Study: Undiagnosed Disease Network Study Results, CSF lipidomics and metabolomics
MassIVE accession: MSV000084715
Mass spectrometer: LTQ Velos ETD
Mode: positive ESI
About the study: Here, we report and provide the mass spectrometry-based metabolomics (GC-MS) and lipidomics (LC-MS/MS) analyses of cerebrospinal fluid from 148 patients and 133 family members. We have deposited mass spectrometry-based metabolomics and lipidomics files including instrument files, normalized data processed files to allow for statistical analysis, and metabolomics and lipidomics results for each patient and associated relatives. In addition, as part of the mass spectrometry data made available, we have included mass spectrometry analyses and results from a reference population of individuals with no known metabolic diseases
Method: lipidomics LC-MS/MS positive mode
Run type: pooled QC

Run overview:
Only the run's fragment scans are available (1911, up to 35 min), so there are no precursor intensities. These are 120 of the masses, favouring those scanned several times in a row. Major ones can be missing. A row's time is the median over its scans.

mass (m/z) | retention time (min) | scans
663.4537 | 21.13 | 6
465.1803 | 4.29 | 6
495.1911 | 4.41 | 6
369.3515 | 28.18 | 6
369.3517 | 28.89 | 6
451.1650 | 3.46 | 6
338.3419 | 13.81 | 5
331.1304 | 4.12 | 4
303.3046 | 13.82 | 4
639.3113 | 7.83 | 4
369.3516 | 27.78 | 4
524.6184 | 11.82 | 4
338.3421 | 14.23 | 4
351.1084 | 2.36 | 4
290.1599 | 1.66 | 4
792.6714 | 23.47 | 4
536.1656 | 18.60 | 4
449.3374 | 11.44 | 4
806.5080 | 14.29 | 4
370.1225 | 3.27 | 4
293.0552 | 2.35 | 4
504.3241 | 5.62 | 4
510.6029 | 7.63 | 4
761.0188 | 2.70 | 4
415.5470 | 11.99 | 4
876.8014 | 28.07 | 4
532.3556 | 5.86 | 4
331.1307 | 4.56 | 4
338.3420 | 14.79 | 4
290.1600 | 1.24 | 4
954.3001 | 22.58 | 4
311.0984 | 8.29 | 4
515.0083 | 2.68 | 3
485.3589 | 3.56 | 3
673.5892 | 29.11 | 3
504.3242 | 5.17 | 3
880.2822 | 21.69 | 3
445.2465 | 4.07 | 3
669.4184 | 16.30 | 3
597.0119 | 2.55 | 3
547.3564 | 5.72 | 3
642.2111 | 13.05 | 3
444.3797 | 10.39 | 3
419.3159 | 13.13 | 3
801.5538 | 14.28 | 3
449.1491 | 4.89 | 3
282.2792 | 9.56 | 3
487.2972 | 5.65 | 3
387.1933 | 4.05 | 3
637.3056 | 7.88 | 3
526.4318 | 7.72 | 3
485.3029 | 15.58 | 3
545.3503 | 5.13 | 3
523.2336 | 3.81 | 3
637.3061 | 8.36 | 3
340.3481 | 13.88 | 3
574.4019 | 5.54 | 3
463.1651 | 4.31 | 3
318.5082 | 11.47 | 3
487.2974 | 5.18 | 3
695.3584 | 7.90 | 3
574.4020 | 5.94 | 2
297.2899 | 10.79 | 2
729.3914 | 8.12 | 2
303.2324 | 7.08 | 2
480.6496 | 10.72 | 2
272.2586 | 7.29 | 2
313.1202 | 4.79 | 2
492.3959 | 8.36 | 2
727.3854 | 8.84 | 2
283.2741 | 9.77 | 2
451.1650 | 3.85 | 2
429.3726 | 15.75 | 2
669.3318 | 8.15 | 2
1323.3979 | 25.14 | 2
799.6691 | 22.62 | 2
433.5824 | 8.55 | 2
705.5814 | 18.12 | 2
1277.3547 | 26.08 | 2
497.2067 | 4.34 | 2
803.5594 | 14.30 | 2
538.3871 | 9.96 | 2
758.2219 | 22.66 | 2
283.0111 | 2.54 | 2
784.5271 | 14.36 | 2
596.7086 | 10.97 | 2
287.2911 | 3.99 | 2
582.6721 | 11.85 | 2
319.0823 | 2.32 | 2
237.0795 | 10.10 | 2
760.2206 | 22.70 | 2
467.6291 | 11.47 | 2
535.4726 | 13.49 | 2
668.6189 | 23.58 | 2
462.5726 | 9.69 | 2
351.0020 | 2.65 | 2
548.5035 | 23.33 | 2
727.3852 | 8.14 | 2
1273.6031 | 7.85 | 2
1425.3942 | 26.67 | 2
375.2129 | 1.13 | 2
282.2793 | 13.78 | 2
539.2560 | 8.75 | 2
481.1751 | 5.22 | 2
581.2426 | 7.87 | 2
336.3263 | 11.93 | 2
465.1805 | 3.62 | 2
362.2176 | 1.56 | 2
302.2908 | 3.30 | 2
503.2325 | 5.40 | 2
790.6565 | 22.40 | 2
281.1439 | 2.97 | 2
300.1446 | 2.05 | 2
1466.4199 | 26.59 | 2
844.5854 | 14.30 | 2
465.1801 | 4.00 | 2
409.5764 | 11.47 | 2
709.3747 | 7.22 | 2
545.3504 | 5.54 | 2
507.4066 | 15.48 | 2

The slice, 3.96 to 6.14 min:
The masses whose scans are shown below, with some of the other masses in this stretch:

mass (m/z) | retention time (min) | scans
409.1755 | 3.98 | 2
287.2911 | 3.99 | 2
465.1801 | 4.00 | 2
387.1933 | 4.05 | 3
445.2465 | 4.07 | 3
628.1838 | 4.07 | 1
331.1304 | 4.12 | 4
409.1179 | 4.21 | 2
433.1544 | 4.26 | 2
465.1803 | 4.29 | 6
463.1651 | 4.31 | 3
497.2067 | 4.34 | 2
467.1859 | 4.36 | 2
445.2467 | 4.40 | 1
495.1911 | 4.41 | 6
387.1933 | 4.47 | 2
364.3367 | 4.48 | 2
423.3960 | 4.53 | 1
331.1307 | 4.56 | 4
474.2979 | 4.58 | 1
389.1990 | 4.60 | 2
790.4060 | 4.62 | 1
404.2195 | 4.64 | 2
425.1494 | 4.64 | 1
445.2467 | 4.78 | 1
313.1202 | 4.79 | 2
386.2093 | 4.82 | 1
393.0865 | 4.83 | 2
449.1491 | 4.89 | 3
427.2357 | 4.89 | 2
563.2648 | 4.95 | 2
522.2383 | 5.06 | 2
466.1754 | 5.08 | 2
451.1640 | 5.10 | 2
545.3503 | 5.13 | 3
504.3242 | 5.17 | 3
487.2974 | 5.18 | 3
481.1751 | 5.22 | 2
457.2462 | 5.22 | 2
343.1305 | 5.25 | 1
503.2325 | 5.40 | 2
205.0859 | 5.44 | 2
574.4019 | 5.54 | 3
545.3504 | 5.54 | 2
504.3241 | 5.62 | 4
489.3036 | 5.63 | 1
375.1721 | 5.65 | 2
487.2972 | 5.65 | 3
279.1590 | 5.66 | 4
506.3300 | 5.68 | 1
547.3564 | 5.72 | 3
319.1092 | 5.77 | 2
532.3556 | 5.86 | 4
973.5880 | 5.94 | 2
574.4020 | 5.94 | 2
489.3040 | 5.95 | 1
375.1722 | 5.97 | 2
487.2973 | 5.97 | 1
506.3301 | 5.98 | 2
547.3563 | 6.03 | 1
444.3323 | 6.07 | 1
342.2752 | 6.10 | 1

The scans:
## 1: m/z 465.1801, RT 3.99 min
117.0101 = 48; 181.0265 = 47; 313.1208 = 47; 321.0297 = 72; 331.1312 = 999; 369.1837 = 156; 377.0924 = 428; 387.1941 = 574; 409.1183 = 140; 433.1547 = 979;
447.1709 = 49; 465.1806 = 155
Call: Neutral losses: CH4O to 433.1547, C4H8 to 409.1183. Ranked ion formulas (unconfirmed): C20H35O8P2+ 0.80. If right, neutral C20H34O8P2, [M+H]+.

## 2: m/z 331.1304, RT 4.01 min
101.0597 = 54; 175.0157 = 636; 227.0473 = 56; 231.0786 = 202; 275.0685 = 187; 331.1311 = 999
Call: Neutral losses: C4H8 to 275.0685. Best ion formula, uncertain: C15H24O6P+. Estimated probability 0.50.
Chance of each structure for C15H23O6P [M+H]+: CCCCOP(=O)(OCC1(CO)COC1)Oc1ccccc1 (in silico) 0.15; other 0.85

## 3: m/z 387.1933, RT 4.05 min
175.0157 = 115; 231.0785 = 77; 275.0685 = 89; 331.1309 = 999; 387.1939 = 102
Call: Neutral losses: C4H8 to 331.1309. Ranked ion formulas (unconfirmed): C19H32O6P+ 0.58; C24H28NaO3+ 0.08.

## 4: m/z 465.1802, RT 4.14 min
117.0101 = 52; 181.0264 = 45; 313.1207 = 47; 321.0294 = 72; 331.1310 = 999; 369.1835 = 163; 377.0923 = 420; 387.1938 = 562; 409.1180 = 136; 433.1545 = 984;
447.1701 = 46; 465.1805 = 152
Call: Neutral losses: CH4O to 433.1545, C4H8 to 409.1180. Ranked ion formulas (unconfirmed): C20H35O8P2+ 0.81. If right, neutral C20H34O8P2, [M+H]+.

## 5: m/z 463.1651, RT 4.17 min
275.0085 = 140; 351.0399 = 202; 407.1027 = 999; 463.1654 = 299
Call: Neutral losses: C4H8 to 407.1027. Ranked ion formulas (unconfirmed): C29H23N2O4+ 0.53. If right, neutral C29H22N2O4, [M+H]+.

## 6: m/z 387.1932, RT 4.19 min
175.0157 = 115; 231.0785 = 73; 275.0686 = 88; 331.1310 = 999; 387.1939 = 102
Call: Neutral losses: C4H8 to 331.1310. Ranked ion formulas (unconfirmed): C19H32O6P+ 0.60; C24H28NaO3+ 0.10. If right, neutral C19H31O6P, [M+H]+.

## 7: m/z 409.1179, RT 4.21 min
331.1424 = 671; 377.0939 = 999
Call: Reads as metal adduct ion. A better scan would help confirm this. Estimated probability 0.79.

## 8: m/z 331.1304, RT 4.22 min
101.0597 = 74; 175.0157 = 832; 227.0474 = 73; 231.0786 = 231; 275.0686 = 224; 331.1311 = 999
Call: Neutral losses: C4H8 to 275.0686. Best ion formula, uncertain: C15H24O6P+. Estimated probability 0.50.
Chance of each structure for C15H23O6P [M+H]+: CCCCOP(=O)(OCC1(CO)COC1)Oc1ccccc1 (in silico) 0.15; other 0.85

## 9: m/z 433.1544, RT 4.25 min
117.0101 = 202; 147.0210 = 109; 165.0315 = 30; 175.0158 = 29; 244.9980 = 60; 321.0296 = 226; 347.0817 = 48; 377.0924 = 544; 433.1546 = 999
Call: Neutral losses: C4H8 to 377.0924. Assigned ions: 377.0924 C15H23O7P2+, 321.0296 C11H15O7P2+, 147.0210 C5H8O3P+. Best ion formula, uncertain: C19H31O7P2+. Estimated probability 0.54.
Chance of each structure for C19H30O7P2 [M+H]+: CC(C)(C)c1ccc(OP2(=O)OCC3(COP(=O)(O)C3)CO2)c(C(C)(C)C)c1 (in silico) 0.16; other 0.84

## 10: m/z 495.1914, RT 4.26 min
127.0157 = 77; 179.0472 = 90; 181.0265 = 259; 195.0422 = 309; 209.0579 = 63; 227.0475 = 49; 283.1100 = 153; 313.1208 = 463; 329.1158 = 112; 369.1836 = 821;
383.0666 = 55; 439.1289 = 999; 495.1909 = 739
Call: Neutral losses: C4H8 to 439.1289. Ranked ion formulas (unconfirmed): C21H37O9P2+ 0.78. If right, neutral C21H36O9P2, [M+H]+.

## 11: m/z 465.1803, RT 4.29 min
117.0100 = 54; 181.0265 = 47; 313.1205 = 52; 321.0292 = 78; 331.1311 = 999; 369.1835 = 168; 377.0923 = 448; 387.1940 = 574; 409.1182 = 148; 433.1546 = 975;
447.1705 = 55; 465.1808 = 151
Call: Neutral losses: CH4O to 433.1546, C4H8 to 409.1182. Ranked ion formulas (unconfirmed): C20H35O8P2+ 0.82. If right, neutral C20H34O8P2, [M+H]+.

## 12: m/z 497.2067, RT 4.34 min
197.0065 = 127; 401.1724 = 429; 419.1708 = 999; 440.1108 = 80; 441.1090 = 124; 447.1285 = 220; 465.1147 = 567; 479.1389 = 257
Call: Best ion formula, uncertain: C25H30ClN6O3+. A better scan would help confirm this.

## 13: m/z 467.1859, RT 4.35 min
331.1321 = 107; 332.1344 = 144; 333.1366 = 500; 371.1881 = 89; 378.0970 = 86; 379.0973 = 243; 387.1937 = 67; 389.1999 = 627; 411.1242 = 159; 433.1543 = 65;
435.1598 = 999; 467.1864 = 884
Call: Neutral losses: CH4O to 435.1598, C4H8 to 411.1242.

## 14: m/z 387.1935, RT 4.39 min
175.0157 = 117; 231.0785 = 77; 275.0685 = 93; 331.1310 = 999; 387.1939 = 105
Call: Neutral losses: C4H8 to 331.1310. Ranked ion formulas (unconfirmed): C19H32O6P+ 0.44.

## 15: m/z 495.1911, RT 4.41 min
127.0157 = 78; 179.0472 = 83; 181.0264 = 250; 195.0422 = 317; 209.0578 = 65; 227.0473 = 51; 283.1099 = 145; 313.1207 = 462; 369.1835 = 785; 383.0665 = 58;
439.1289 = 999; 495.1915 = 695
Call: Neutral losses: C4H8 to 439.1289. Ranked ion formulas (unconfirmed): C21H37O9P2+ 0.83. If right, neutral C21H36O9P2, [M+H]+.

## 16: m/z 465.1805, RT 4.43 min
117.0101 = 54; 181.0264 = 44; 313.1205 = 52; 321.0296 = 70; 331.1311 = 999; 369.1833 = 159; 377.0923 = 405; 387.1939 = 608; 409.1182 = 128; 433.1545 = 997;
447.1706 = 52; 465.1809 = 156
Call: Neutral losses: CH4O to 433.1545, C4H8 to 409.1182. Ranked ion formulas (unconfirmed): C20H35O8P2+ 0.78. If right, neutral C20H34O8P2, [M+H]+. Assuming C20H35O8P2+: assigned ions: 433.1545 C19H31O7P2+, 409.1182 C16H27O8P2+, 377.0923 C15H23O7P2+, 369.1833 C19H30O5P+.

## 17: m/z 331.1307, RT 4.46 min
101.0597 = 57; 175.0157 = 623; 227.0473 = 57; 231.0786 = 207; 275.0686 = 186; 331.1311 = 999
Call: Neutral losses: C4H8 to 275.0686. Best ion formula, uncertain: C15H24O6P+. Estimated probability 0.50.
Chance of each structure for C15H23O6P [M+H]+: CCCCOP(=O)(OCC1(CO)COC1)Oc1ccccc1 (in silico) 0.15; other 0.85

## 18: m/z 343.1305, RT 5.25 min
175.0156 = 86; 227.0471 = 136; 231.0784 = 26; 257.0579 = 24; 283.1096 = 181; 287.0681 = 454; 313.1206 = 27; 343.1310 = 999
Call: Neutral losses: C4H8 to 287.0681, C2H4O2 to 283.1096. Ranked ion formulas (unconfirmed): C16H24O6P+ 0.70; C21H20NaO3+ 0.24. If right, neutral C16H23O6P, [M+H]+.

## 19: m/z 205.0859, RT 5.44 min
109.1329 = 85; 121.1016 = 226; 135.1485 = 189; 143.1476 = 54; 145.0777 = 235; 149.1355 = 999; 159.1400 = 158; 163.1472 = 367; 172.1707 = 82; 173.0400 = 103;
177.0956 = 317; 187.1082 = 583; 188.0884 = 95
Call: Best ion formula, uncertain: C12H13O3+. A better scan would help confirm this. Some main peaks are unassigned, so the spectrum may be mixed.

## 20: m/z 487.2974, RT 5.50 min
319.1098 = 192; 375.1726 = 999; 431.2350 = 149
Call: Neutral losses: C4H8 to 431.2350. Peaks explained: 431.2350 C25H36O4P+, 375.1726 C21H28O4P+, 319.1098 C17H20O4P+. [M+H]+ of C29H43O4P; best candidate, uncertain: CC(C)(C)c1cc2c(c(C(C)(C)C)c1)OP(=O)(O)Oc1c(cc(C(C)(C)C)cc1C(C)(C)C)C2. Estimated probability 0.54. Class: Organic phosphoric acids and derivatives.
Chance of each structure for C29H43O4P [M+H]+: CC(C)(C)c1cc2c(c(C(C)(C)C)c1)OP(=O)(O)Oc1c(cc(C(C)(C)C)cc1C(C)(C)C)C2 0.54; CC(C)(C)c1ccc2c(C(C)(C)C)c1Cc1c(C(C)(C)C)ccc(c1C(C)(C)C)OP(=O)(O)O2 0.04; COP1(=O)Oc2c(cc(C(C)(C)C)cc2C(C)(C)C)-c2cc(C(C)(C)C)cc(C(C)(C)C)c2O1 0.04; CC(C)(C)c1cc2c(c(C(C)(C)C)c1)Cc1c(cc(C(C)(C)C)cc1C(C)(C)C)OP(=O)(O)O2 0.04; other 0.34

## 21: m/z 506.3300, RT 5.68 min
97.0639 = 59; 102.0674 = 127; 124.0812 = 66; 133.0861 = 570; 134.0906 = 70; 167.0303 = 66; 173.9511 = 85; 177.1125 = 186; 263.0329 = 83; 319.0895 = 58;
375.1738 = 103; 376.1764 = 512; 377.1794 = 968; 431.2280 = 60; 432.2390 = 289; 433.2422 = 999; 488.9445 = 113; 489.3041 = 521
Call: Neutral losses: NH3 to 489.3041. Small ions: 133.0861 C6H13O3+. Often a marker: 133.0861 (polyethylene glycol unit); isomers are possible.

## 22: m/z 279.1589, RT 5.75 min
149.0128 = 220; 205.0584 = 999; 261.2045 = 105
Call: Composition C16H23O4+; not identified further. A better scan would help confirm this. Some main peaks are unassigned, so the spectrum may be mixed.

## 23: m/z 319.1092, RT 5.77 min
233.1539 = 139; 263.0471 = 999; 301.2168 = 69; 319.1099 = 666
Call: Neutral losses: C4H8 to 263.0471. Ranked ion formulas (unconfirmed): C17H20O4P+ 0.48.

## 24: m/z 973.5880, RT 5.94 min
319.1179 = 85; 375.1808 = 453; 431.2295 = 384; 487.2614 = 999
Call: Best ion formula, uncertain: C58H87O8P2+. A better scan would help confirm this. Estimated probability 0.82.

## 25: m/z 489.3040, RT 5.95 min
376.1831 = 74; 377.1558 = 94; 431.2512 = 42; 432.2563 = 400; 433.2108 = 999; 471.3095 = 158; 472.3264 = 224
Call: Best ion formula, uncertain: C29H44O4P+. The selected precursor is its M+2 isotope peak.

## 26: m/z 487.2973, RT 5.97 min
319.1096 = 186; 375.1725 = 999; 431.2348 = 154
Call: Neutral losses: C4H8 to 431.2348. [M+H]+ of C29H43O4P; best candidate, uncertain: CC(C)(C)c1cc2c(c(C(C)(C)C)c1)OP(=O)(O)Oc1c(cc(C(C)(C)C)cc1C(C)(C)C)C2. Estimated probability 0.54. Class: Organic phosphoric acids and derivatives.
Chance of each structure for C29H43O4P [M+H]+: CC(C)(C)c1cc2c(c(C(C)(C)C)c1)OP(=O)(O)Oc1c(cc(C(C)(C)C)cc1C(C)(C)C)C2 0.54; CC(C)(C)c1ccc2c(C(C)(C)C)c1Cc1c(C(C)(C)C)ccc(c1C(C)(C)C)OP(=O)(O)O2 0.04; COP1(=O)Oc2c(cc(C(C)(C)C)cc2C(C)(C)C)-c2cc(C(C)(C)C)cc(C(C)(C)C)c2O1 0.04; CC(C)(C)c1cc2c(c(C(C)(C)C)c1)Cc1c(cc(C(C)(C)C)cc1C(C)(C)C)OP(=O)(O)O2 0.04; other 0.34

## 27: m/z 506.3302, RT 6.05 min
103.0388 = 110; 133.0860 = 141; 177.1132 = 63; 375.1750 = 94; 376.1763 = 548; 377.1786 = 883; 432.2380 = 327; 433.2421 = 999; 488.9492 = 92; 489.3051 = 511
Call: Neutral losses: NH3 to 489.3051. Best ion formula, uncertain: C29H47NO4P+. The selected precursor is its M+2 isotope peak.

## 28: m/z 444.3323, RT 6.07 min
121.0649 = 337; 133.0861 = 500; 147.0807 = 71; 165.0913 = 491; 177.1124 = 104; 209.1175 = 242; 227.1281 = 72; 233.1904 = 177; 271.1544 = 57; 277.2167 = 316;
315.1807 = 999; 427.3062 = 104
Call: Neutral losses: NH3 to 427.3062. Peaks explained: 315.1807 C16H27O6+, 165.0913 C10H13O2+. [M+NH4]+ of C24H42O6, probably CC(C)(C)CC(C)(C)c1ccc(OCCOCCOCCOCCOCCO)cc1. Estimated probability 0.71. Class: Benzene and substituted derivatives.
Chance of each structure for C24H42O6 [M+NH4]+: CC(C)(C)CC(C)(C)c1ccc(OCCOCCOCCOCCOCCO)cc1 0.71; CCCCCC(C)(C)c1ccc(OCCOCCOCCOCCOCCO)cc1 0.04; other 0.25

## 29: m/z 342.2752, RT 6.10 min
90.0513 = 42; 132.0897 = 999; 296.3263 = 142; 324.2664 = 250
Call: C18H36N3O3+; most likely C18H35N3O3 as [M+H]+. No structure assigned. Estimated probability 0.93. Class: Carboxylic acids and derivatives. A better scan would help confirm this.
Chance of each structure for C18H35N3O3 [M+H]+: 2-[methyl-(N-tetradecanoylcarbamimidoyl)amino]acetic acid, CCCCCCCCCCCCCC(=O)N=C(N)N(C)CC(=O)O 0.20; other 0.80

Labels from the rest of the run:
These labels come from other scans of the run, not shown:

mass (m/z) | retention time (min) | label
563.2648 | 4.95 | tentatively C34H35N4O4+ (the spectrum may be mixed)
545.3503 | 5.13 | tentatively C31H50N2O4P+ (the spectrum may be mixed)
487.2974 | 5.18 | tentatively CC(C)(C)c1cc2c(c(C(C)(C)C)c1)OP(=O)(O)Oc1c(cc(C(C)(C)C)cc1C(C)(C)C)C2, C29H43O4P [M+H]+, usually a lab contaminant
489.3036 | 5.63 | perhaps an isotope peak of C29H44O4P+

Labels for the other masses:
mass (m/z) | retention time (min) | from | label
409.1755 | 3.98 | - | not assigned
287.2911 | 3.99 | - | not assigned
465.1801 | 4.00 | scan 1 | not assigned
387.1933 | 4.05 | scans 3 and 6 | not assigned
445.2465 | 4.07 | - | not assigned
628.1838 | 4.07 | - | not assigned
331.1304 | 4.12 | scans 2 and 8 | tentatively C15H24O6P+
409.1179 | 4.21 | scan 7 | probably a metal adduct ion
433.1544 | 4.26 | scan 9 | tentatively C19H31O7P2+
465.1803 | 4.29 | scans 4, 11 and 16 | not assigned
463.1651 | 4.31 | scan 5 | not assigned
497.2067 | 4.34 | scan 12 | tentatively C25H30ClN6O3+
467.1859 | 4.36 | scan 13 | not assigned
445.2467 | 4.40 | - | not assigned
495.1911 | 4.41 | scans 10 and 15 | not assigned
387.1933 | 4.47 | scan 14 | not assigned
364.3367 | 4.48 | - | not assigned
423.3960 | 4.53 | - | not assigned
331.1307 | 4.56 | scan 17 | tentatively C15H24O6P+
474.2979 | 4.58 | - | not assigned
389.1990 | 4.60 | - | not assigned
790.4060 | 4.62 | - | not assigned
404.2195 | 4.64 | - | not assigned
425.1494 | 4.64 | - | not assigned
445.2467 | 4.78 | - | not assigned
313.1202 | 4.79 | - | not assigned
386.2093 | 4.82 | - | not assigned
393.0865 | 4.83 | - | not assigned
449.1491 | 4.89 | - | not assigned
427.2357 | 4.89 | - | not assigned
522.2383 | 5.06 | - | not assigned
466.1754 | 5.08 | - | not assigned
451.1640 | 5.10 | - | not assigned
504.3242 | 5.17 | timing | probably [M+NH4]+ of the molecule that gives 487.2974 (C29H43O4P), usually a lab contaminant
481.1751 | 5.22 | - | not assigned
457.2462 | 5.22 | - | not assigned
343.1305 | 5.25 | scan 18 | not assigned
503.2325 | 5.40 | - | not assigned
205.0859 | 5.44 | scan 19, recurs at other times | tentatively C12H13O3+ (the spectrum may be mixed) (perhaps background, or a peak's tail)
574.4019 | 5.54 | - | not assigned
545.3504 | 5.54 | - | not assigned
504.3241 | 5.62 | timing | probably [M+NH4]+ of the molecule that gives 487.2972 (C29H43O4P), usually a lab contaminant
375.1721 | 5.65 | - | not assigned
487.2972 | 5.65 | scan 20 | tentatively CC(C)(C)c1cc2c(c(C(C)(C)C)c1)OP(=O)(O)Oc1c(cc(C(C)(C)C)cc1C(C)(C)C)C2, C29H43O4P [M+H]+, usually a lab contaminant
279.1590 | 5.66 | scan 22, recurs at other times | probably C16H23O4+ (the spectrum may be mixed) (perhaps background, or a peak's tail)
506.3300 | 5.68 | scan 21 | not assigned
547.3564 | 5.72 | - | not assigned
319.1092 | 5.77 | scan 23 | not assigned
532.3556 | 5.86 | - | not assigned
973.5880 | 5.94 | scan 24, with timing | probably [2M+H]+ of the molecule that gives 487.2973 (C29H43O4P), usually a lab contaminant
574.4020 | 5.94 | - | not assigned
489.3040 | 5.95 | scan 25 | perhaps an isotope peak of C29H44O4P+
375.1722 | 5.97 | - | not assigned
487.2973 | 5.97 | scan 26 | tentatively CC(C)(C)c1cc2c(c(C(C)(C)C)c1)OP(=O)(O)Oc1c(cc(C(C)(C)C)cc1C(C)(C)C)C2, C29H43O4P [M+H]+, usually a lab contaminant
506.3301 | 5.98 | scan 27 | perhaps an isotope peak of C29H47NO4P+
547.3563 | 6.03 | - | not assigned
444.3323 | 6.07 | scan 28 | likely CC(C)(C)CC(C)(C)c1ccc(OCCOCCOCCOCCOCCO)cc1, C24H42O6 [M+NH4]+, usually a lab contaminant
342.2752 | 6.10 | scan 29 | probably C18H35N3O3 [M+H]+

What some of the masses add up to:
- At 5.18 min, 2 masses probably come from one molecule, tentatively CC(C)(C)c1cc2c(c(C(C)(C)C)c1)OP(=O)(O)Oc1c(cc(C(C)(C)C)cc1C(C)(C)C)C2 (C29H43O4P), usually a lab contaminant: 487.2974 [M+H]+ and 504.3242 [M+NH4]+.
- At 5.65 min, 2 masses probably come from one molecule, tentatively CC(C)(C)c1cc2c(c(C(C)(C)C)c1)OP(=O)(O)Oc1c(cc(C(C)(C)C)cc1C(C)(C)C)C2 (C29H43O4P), usually a lab contaminant: 487.2972 [M+H]+ and 504.3241 [M+NH4]+.
- At 5.97 min, 2 masses probably come from one molecule, tentatively CC(C)(C)c1cc2c(c(C(C)(C)C)c1)OP(=O)(O)Oc1c(cc(C(C)(C)C)cc1C(C)(C)C)C2 (C29H43O4P), usually a lab contaminant: 487.2973 [M+H]+ and 973.5880 [2M+H]+.